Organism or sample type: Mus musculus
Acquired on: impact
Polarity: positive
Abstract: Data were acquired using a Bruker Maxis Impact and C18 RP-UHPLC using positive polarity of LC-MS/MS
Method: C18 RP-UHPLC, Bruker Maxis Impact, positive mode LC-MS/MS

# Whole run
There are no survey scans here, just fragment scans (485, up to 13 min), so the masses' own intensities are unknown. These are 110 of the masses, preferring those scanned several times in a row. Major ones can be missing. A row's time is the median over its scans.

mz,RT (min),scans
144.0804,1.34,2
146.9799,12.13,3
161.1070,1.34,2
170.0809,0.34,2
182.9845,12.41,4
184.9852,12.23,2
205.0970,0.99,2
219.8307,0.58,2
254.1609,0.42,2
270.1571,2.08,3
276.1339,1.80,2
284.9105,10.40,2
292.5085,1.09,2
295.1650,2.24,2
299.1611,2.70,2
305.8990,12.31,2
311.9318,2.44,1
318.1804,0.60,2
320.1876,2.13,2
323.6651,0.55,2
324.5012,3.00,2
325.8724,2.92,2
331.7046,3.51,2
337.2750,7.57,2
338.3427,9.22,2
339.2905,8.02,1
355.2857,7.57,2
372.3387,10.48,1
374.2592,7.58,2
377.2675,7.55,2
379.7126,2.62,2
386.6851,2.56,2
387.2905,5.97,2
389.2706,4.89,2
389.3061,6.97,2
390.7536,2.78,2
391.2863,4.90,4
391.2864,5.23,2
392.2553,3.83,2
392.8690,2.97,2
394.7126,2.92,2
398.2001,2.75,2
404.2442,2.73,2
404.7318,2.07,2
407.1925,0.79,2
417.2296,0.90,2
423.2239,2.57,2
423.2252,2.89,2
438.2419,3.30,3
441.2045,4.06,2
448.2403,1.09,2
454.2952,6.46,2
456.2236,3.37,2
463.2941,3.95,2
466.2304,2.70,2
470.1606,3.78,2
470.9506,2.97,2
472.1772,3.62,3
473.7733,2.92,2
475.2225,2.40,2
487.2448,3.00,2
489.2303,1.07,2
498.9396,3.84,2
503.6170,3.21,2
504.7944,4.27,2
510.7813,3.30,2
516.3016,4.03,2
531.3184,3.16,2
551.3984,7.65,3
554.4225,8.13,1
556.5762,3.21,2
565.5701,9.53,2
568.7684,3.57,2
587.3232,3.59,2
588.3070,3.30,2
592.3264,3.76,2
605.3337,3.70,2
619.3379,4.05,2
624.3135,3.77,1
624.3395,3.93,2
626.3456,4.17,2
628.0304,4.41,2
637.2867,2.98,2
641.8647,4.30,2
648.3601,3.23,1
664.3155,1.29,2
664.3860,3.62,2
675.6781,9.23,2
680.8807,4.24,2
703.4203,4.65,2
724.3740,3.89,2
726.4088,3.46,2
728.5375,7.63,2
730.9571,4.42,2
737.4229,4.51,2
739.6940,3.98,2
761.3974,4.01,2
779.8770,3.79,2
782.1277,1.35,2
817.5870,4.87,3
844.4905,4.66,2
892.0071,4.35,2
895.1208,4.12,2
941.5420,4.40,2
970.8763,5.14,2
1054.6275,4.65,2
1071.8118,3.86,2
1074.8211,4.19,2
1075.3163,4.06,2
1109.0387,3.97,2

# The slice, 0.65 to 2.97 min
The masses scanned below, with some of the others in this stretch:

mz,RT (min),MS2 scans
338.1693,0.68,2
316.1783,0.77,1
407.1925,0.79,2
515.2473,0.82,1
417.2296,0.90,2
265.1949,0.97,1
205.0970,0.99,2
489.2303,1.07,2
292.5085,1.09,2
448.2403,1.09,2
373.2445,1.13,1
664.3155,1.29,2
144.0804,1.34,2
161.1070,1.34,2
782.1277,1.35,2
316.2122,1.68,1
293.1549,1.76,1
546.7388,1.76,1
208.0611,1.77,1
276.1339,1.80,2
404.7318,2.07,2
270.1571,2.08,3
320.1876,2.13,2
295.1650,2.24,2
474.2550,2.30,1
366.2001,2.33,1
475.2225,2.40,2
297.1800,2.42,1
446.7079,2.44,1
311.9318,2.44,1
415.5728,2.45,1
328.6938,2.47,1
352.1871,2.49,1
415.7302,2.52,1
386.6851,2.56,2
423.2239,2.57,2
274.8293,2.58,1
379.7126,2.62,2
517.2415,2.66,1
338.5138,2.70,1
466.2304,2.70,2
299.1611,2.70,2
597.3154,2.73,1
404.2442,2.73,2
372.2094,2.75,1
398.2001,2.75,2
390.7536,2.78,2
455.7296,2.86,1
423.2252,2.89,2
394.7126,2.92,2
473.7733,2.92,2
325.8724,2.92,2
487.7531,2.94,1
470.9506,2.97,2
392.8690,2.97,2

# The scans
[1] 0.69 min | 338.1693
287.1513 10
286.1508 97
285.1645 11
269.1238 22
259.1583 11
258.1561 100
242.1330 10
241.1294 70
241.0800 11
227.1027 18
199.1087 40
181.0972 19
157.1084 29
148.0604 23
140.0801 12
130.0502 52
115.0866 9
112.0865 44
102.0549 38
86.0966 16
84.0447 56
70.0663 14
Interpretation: Small ions: 130.0502 C5H8NO3+, 115.0866 C5H11N2O+, 102.0549 C4H8NO2+, 86.0966 C5H12N+, 84.0447 C4H6NO+, 70.0663 C4H8N+. Possible markers: 86.0966 (leucine or isoleucine immonium), 84.0447 (glutamate or glutamine fragment). Formula: undetermined. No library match.

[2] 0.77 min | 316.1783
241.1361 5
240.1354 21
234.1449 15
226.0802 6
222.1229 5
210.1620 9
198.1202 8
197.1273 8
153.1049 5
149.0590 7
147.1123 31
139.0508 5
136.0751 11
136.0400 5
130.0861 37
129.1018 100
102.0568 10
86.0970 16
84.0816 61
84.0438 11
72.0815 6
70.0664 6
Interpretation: Small ions: 147.1123 C6H15N2O2+, 86.0970 C5H12N+, 84.0816 C5H10N+, 72.0815 C4H10N+, 70.0664 C4H8N+. Possible markers: 86.0970 (leucine or isoleucine immonium), 84.0816 (lysine or pipecolate immonium). Formula candidates: C16H22N5O2+ 0.17. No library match.

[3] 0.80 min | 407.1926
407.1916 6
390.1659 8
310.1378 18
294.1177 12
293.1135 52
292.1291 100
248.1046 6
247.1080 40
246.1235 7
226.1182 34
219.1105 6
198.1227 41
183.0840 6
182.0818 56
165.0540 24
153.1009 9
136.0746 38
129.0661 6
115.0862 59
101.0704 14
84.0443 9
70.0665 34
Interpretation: [M+H]+ of C19H26N4O6; probably Pro-Gln-Tyr, NC(=O)CCC(NC(=O)C1CCCN1)C(=O)NC(Cc1ccc(O)cc1)C(=O)O or a near isomer. Estimated probability 0.79. Likely class: Polypeptides.
Fragment ions:
70.0665 C4H8N+
84.0443 C4H6NO+
101.0704 C4H9N2O+
115.0862 C5H11N2O+
129.0661 C5H9N2O2+
165.0540 C9H9O3+
182.0818 C9H12NO3+
198.1227 C9H16N3O2+
226.1182 C10H16N3O3+
246.1235 C13H16N3O2+
247.1080 C13H15N2O3+
248.1046 C12H14N3O3+
292.1291 C14H18N3O4+
293.1135 C14H17N2O5+
310.1378 C14H20N3O5+
390.1659 C19H24N3O6+
407.1916 precursor

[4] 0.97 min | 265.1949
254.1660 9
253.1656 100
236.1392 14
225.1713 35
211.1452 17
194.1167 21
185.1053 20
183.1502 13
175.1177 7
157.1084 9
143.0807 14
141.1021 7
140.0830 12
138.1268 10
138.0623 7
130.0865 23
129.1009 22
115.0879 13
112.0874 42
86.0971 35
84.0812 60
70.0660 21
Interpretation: Small ions: 86.0971 C5H12N+. Possible markers: 86.0971 (leucine or isoleucine immonium). Formula: undetermined. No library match.

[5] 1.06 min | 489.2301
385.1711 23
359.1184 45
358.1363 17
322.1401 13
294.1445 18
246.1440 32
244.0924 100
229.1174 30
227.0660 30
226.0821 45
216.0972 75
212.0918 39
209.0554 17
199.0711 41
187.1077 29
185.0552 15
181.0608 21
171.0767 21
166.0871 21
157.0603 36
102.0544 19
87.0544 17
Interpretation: Tentatively CCC(C)C(NC(=O)C(CC(N)=O)NC(=O)C(CCC(=O)O)NC(=O)C(N)CC(N)=O)C(=O)O or a related isomer (C19H32N6O9, [M+H]+). Estimated probability 0.52.
Fragment ions:
102.0544 C4H8NO2+
157.0603 C6H9N2O3+
166.0871 C9H12NO2+
171.0767 C7H11N2O3+
181.0608 C8H9N2O3+
185.0552 C7H9N2O4+
187.1077 C8H15N2O3+
199.0711 C8H11N2O4+
209.0554 C9H9N2O4+
216.0972 C8H14N3O4+
226.0821 C9H12N3O4+
244.0924 C9H14N3O5+
294.1445 C14H20N3O4+
322.1401 C15H20N3O5+
358.1363 C13H20N5O7+
359.1184 C13H19N4O8+
Structure candidates for C19H32N6O9 [M+H]+, most likely first:
CCC(C)C(NC(=O)C(CC(N)=O)NC(=O)C(CCC(=O)O)NC(=O)C(N)CC(N)=O)C(=O)O, p=0.25
CC(C)CC(NC(=O)C(CC(N)=O)NC(=O)C(CCC(=O)O)NC(=O)C(N)CC(N)=O)C(=O)O (in silico), p=0.08
none of these, p=0.67

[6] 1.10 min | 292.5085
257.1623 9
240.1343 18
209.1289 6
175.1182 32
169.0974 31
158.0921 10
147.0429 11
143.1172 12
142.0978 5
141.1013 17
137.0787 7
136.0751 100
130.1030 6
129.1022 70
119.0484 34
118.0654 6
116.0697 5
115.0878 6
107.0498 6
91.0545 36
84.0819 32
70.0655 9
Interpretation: Small ions: 91.0545 C7H7+, 84.0819 C5H10N+, 70.0655 C4H8N+. Possible markers: 91.0545 (benzyl or tropylium), 84.0819 (lysine or pipecolate immonium). Formula: undetermined. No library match.

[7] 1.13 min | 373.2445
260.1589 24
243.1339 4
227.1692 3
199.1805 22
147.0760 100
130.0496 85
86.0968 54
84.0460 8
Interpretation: Likely formula C17H32N4O5 ([M+H]+, ion C17H33N4O5+). Estimated probability 1.00. Likely class: Polypeptides.
Fragment ions:
86.0968 C5H12N+
130.0496 C5H8NO3+
147.0760 C5H11N2O3+
199.1805 C11H23N2O+
243.1339 C11H19N2O4+
260.1589 C11H22N3O4+
Structure candidates for C17H32N4O5 [M+H]+, most likely first:
Leu-Leu-Gln, CC(C)CC(N)C(=O)NC(CC(C)C)C(=O)NC(CCC(N)=O)C(=O)O, p=0.12
Ile-Ile-Gln, CCC(C)C(N)C(=O)NC(C(=O)NC(CCC(N)=O)C(=O)O)C(C)CC, p=0.09
Leu-Ile-Gln, CCC(C)C(NC(=O)C(N)CC(C)C)C(=O)NC(CCC(N)=O)C(=O)O, p=0.08
Ile-Leu-Gln, CCC(C)C(N)C(=O)NC(CC(C)C)C(=O)NC(CCC(N)=O)C(=O)O, p=0.07
none of these, p=0.64

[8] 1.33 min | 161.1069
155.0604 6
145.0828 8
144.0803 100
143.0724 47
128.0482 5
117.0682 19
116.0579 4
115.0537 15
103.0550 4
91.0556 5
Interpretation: [M+H]+ of C10H12N2, probably Tryptamine, NCCc1c[nH]c2ccccc12. Estimated probability 0.78. Likely class: Indoles and derivatives. A better scan would help confirm this.
Fragment ions:
91.0556 C7H7+
115.0537 C9H7+
144.0803 C10H10N+
Structure candidates for C10H12N2 [M+H]+, most likely first:
Tryptamine, NCCc1c[nH]c2ccccc12, p=0.78
none of these, p=0.22

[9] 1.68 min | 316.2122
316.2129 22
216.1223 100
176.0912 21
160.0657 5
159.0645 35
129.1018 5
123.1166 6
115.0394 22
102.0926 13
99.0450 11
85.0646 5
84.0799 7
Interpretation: Tentatively COC(=O)CCC(=O)OCCN1C(C)(C)CC(O)CC1(C)C (C16H29NO5, [M+H]+). Estimated probability 0.65.
Fragment ions:
84.0799 C5H10N+
85.0646 C5H9O+
99.0450 C5H7O2+
102.0926 C5H12NO+
115.0394 C5H7O3+
123.1166 C9H15+
159.0645 C7H11O4+
176.0912 C7H14NO4+
216.1223 C10H18NO4+
316.2129 precursor
Structure candidates for C16H29NO5 [M+H]+, most likely first:
COC(=O)CCC(=O)OCCN1C(C)(C)CC(O)CC1(C)C, p=0.65
C=C(CC(=O)OC)OOCCN1C(C)(C)CC(O)CC1(C)C, p=0.06
COC(=O)CCC(=O)OCCN1C(C)(C)CCC(O)C1(C)C, p=0.03
none of these, p=0.26

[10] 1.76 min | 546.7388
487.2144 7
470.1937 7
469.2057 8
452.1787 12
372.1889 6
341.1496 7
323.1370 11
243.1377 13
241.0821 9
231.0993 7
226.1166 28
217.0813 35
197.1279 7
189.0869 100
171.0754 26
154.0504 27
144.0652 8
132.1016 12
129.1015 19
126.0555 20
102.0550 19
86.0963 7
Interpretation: Small ions: 102.0550 C4H8NO2+, 86.0963 C5H12N+. Formula: undetermined. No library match.

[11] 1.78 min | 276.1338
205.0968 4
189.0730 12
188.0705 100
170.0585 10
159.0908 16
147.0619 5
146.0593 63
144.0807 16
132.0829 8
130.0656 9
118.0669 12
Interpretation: [M+H]+ of C14H17N3O3; probably Alanyl-tryptophan, CC(N)C(=O)NC(Cc1c[nH]c2ccccc12)C(=O)O or a near isomer. Estimated probability 0.71.
Fragment ions:
130.0656 C9H8N+
144.0807 C10H10N+
146.0593 C9H8NO+
159.0908 C10H11N2+
188.0705 C11H10NO2+

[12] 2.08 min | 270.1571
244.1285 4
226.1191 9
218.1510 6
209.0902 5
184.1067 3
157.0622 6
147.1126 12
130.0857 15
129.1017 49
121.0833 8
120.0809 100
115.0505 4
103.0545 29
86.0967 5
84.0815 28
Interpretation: Small ions: 120.0809 C8H10N+, 103.0545 C8H7+, 86.0967 C5H12N+, 84.0815 C5H10N+. Possible markers: 120.0809 (phenylalanine immonium), 84.0815 (lysine or pipecolate immonium). Formula: undetermined. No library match.

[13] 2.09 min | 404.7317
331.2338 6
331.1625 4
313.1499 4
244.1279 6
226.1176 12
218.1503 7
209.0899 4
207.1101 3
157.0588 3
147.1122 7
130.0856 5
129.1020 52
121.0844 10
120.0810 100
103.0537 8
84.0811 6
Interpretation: Small ions: 147.1122 C6H15N2O2+, 120.0810 C8H10N+, 84.0811 C5H10N+. Possible markers: 120.0810 (phenylalanine immonium). Formula: undetermined. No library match.

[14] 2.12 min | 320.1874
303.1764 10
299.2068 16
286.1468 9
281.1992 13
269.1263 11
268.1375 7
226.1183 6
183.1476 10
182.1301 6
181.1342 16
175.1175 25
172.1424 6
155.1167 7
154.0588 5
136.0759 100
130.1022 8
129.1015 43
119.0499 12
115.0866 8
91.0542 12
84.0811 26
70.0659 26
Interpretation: Small ions: 115.0866 C5H11N2O+, 91.0542 C7H7+, 84.0811 C5H10N+, 70.0659 C4H8N+. Possible markers: 84.0811 (lysine or pipecolate immonium), 70.0659 (proline immonium). Formula: undetermined. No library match.

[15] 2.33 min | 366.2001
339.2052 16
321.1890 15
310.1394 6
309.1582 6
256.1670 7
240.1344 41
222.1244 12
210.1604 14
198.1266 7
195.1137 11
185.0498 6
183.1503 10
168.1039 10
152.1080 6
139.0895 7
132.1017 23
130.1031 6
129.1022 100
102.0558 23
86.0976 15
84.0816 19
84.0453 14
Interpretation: Small ions: 152.1080 C9H14NO+, 102.0558 C4H8NO2+, 86.0976 C5H12N+, 84.0816 C5H10N+, 84.0453 C4H6NO+. Possible markers: 86.0976 (leucine or isoleucine immonium), 84.0816 (lysine or pipecolate immonium). Formula: undetermined. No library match.

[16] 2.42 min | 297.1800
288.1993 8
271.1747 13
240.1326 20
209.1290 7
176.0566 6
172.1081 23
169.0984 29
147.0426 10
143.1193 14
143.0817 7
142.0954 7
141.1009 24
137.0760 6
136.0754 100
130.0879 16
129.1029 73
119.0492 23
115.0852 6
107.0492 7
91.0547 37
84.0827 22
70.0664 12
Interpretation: Small ions: 143.1193 C7H15N2O+, 91.0547 C7H7+, 70.0664 C4H8N+. Possible markers: 91.0547 (benzyl or tropylium). Formula: undetermined. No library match.

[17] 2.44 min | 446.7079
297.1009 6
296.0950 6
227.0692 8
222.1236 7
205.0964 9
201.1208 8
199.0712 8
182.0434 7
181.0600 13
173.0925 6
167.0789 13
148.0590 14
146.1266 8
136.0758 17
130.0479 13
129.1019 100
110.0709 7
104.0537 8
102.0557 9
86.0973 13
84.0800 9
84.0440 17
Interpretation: Small ions: 102.0557 C4H8NO2+, 86.0973 C5H12N+, 84.0800 C5H10N+. Formula: undetermined. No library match.

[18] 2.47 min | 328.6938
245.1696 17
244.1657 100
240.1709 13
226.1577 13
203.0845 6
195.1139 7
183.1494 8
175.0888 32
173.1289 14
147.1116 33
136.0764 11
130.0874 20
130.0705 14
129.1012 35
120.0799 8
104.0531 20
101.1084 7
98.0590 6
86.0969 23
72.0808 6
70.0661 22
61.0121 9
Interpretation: Small ions: 101.1084 C5H13N2+, 86.0969 C5H12N+, 72.0808 C4H10N+, 70.0661 C4H8N+. Possible markers: 86.0969 (leucine or isoleucine immonium), 70.0661 (proline immonium). Formula: undetermined. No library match.

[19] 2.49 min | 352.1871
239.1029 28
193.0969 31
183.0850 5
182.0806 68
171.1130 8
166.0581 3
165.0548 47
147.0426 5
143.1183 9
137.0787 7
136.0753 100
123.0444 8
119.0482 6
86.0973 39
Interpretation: Tentatively Leu-Gly-Tyr, CC(C)CC(N)C(=O)NCC(=O)NC(Cc1ccc(O)cc1)C(=O)O or a related isomer (C17H25N3O5, [M+H]+). Estimated probability 0.51.
Fragment ions:
86.0973 C5H12N+
123.0444 C7H7O2+
136.0753 C8H10NO+
143.1183 C7H15N2O+
165.0548 C9H9O3+
171.1130 C8H15N2O2+
182.0806 C9H12NO3+
193.0969 C10H13N2O2+
239.1029 C11H15N2O4+

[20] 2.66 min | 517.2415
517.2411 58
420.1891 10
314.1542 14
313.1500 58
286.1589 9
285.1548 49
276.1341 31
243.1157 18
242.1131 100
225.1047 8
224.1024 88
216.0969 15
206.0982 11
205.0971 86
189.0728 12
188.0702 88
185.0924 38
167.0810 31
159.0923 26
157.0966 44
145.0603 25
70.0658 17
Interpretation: Likely formula C24H32N6O7 ([M+H]+, ion C24H33N6O7+). Estimated probability 0.98. Likely class: Polypeptides.
Fragment ions:
70.0658 C4H8N+
145.0603 C5H9N2O3+
157.0966 C7H13N2O2+
159.0923 C10H11N2+
167.0810 C8H11N2O2+
185.0924 C8H13N2O3+
188.0702 C11H10NO2+
205.0971 C11H13N2O2+
224.1024 C10H14N3O3+
242.1131 C10H16N3O4+
276.1341 C14H18N3O3+
285.1548 C12H21N4O4+
313.1500 C13H21N4O5+
420.1891 C19H26N5O6+
517.2411 precursor
Structure candidates for C24H32N6O7 [M+H]+, most likely first:
CC(NC(=O)CNC(=O)C(CO)NC(=O)C1CCCN1)C(=O)NC(Cc1c[nH]c2ccccc12)C(=O)O (in silico), p=0.23
none of these, p=0.77

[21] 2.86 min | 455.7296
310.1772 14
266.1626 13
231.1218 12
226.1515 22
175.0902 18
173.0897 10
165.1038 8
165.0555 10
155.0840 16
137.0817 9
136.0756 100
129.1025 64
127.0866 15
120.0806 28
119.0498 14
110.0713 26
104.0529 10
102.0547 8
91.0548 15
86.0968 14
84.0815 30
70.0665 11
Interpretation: Small ions: 102.0547 C4H8NO2+, 91.0548 C7H7+, 86.0968 C5H12N+, 84.0815 C5H10N+, 70.0665 C4H8N+. Possible markers: 91.0548 (benzyl or tropylium), 84.0815 (lysine or pipecolate immonium). Formula: undetermined. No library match.

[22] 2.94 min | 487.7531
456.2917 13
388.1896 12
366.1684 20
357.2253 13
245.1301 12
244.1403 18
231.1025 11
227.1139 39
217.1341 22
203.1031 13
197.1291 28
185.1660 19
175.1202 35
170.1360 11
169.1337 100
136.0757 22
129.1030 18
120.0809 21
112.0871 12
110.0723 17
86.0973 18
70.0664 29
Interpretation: Small ions: 120.0809 C8H10N+, 86.0973 C5H12N+, 70.0664 C4H8N+. Possible markers: 120.0809 (phenylalanine immonium), 86.0973 (leucine or isoleucine immonium), 70.0664 (proline immonium). Formula: undetermined. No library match.

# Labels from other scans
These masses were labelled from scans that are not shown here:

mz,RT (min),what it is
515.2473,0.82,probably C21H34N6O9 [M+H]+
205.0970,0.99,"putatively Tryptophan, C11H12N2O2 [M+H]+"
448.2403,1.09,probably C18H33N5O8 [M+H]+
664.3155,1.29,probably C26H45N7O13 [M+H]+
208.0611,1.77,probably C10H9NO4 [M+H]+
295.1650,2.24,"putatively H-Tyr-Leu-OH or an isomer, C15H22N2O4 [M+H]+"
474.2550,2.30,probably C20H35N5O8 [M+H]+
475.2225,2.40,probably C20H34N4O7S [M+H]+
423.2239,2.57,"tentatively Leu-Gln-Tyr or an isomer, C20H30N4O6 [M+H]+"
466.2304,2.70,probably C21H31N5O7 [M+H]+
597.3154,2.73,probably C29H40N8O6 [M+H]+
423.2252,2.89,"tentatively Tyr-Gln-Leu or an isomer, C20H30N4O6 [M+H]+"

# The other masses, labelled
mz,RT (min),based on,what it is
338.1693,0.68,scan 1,unlabelled
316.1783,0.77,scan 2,unlabelled
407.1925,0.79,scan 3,"likely Pro-Gln-Tyr or an isomer, C19H26N4O6 [M+H]+"
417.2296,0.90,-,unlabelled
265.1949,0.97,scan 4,unlabelled
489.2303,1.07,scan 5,"tentatively CCC(C)C(NC(=O)C(CC(N)=O)NC(=O)C(CCC(=O)O)NC(=O)C(N)CC(N)=O)C(=O)O or an isomer, C19H32N6O9 [M+H]+"
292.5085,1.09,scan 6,unlabelled
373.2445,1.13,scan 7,probably C17H32N4O5 [M+H]+
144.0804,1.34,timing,probably [M+H-NH3]+ of the molecule that gives 161.1070 (likely Tryptamine)
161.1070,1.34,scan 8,"likely Tryptamine, C10H12N2 [M+H]+"
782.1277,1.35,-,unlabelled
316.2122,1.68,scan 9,"tentatively COC(=O)CCC(=O)OCCN1C(C)(C)CC(O)CC1(C)C, C16H29NO5 [M+H]+, usually a lab contaminant"
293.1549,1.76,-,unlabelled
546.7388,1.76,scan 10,unlabelled
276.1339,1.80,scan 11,"likely Alanyl-tryptophan or an isomer, C14H17N3O3 [M+H]+"
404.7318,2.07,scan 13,unlabelled
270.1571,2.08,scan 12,unlabelled
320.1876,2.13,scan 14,unlabelled
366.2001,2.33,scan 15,unlabelled
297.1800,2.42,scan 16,unlabelled
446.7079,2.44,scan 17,unlabelled
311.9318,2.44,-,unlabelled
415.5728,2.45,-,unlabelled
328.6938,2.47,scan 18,unlabelled
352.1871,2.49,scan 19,"tentatively Leu-Gly-Tyr or an isomer, C17H25N3O5 [M+H]+"
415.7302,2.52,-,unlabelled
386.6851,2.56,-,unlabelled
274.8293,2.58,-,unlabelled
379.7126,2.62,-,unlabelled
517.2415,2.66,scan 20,probably C24H32N6O7 [M+H]+
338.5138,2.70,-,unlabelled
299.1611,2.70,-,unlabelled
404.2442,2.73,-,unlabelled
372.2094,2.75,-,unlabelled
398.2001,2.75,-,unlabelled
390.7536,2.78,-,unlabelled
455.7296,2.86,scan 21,unlabelled
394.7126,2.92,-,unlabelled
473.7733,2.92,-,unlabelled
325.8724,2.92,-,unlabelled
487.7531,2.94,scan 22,unlabelled
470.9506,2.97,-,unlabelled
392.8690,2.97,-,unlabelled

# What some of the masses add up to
- At 1.34 min, 2 masses probably come from one molecule, likely Tryptamine (C10H12N2): 161.1070 [M+H]+ and 144.0804 [M+H-NH3]+.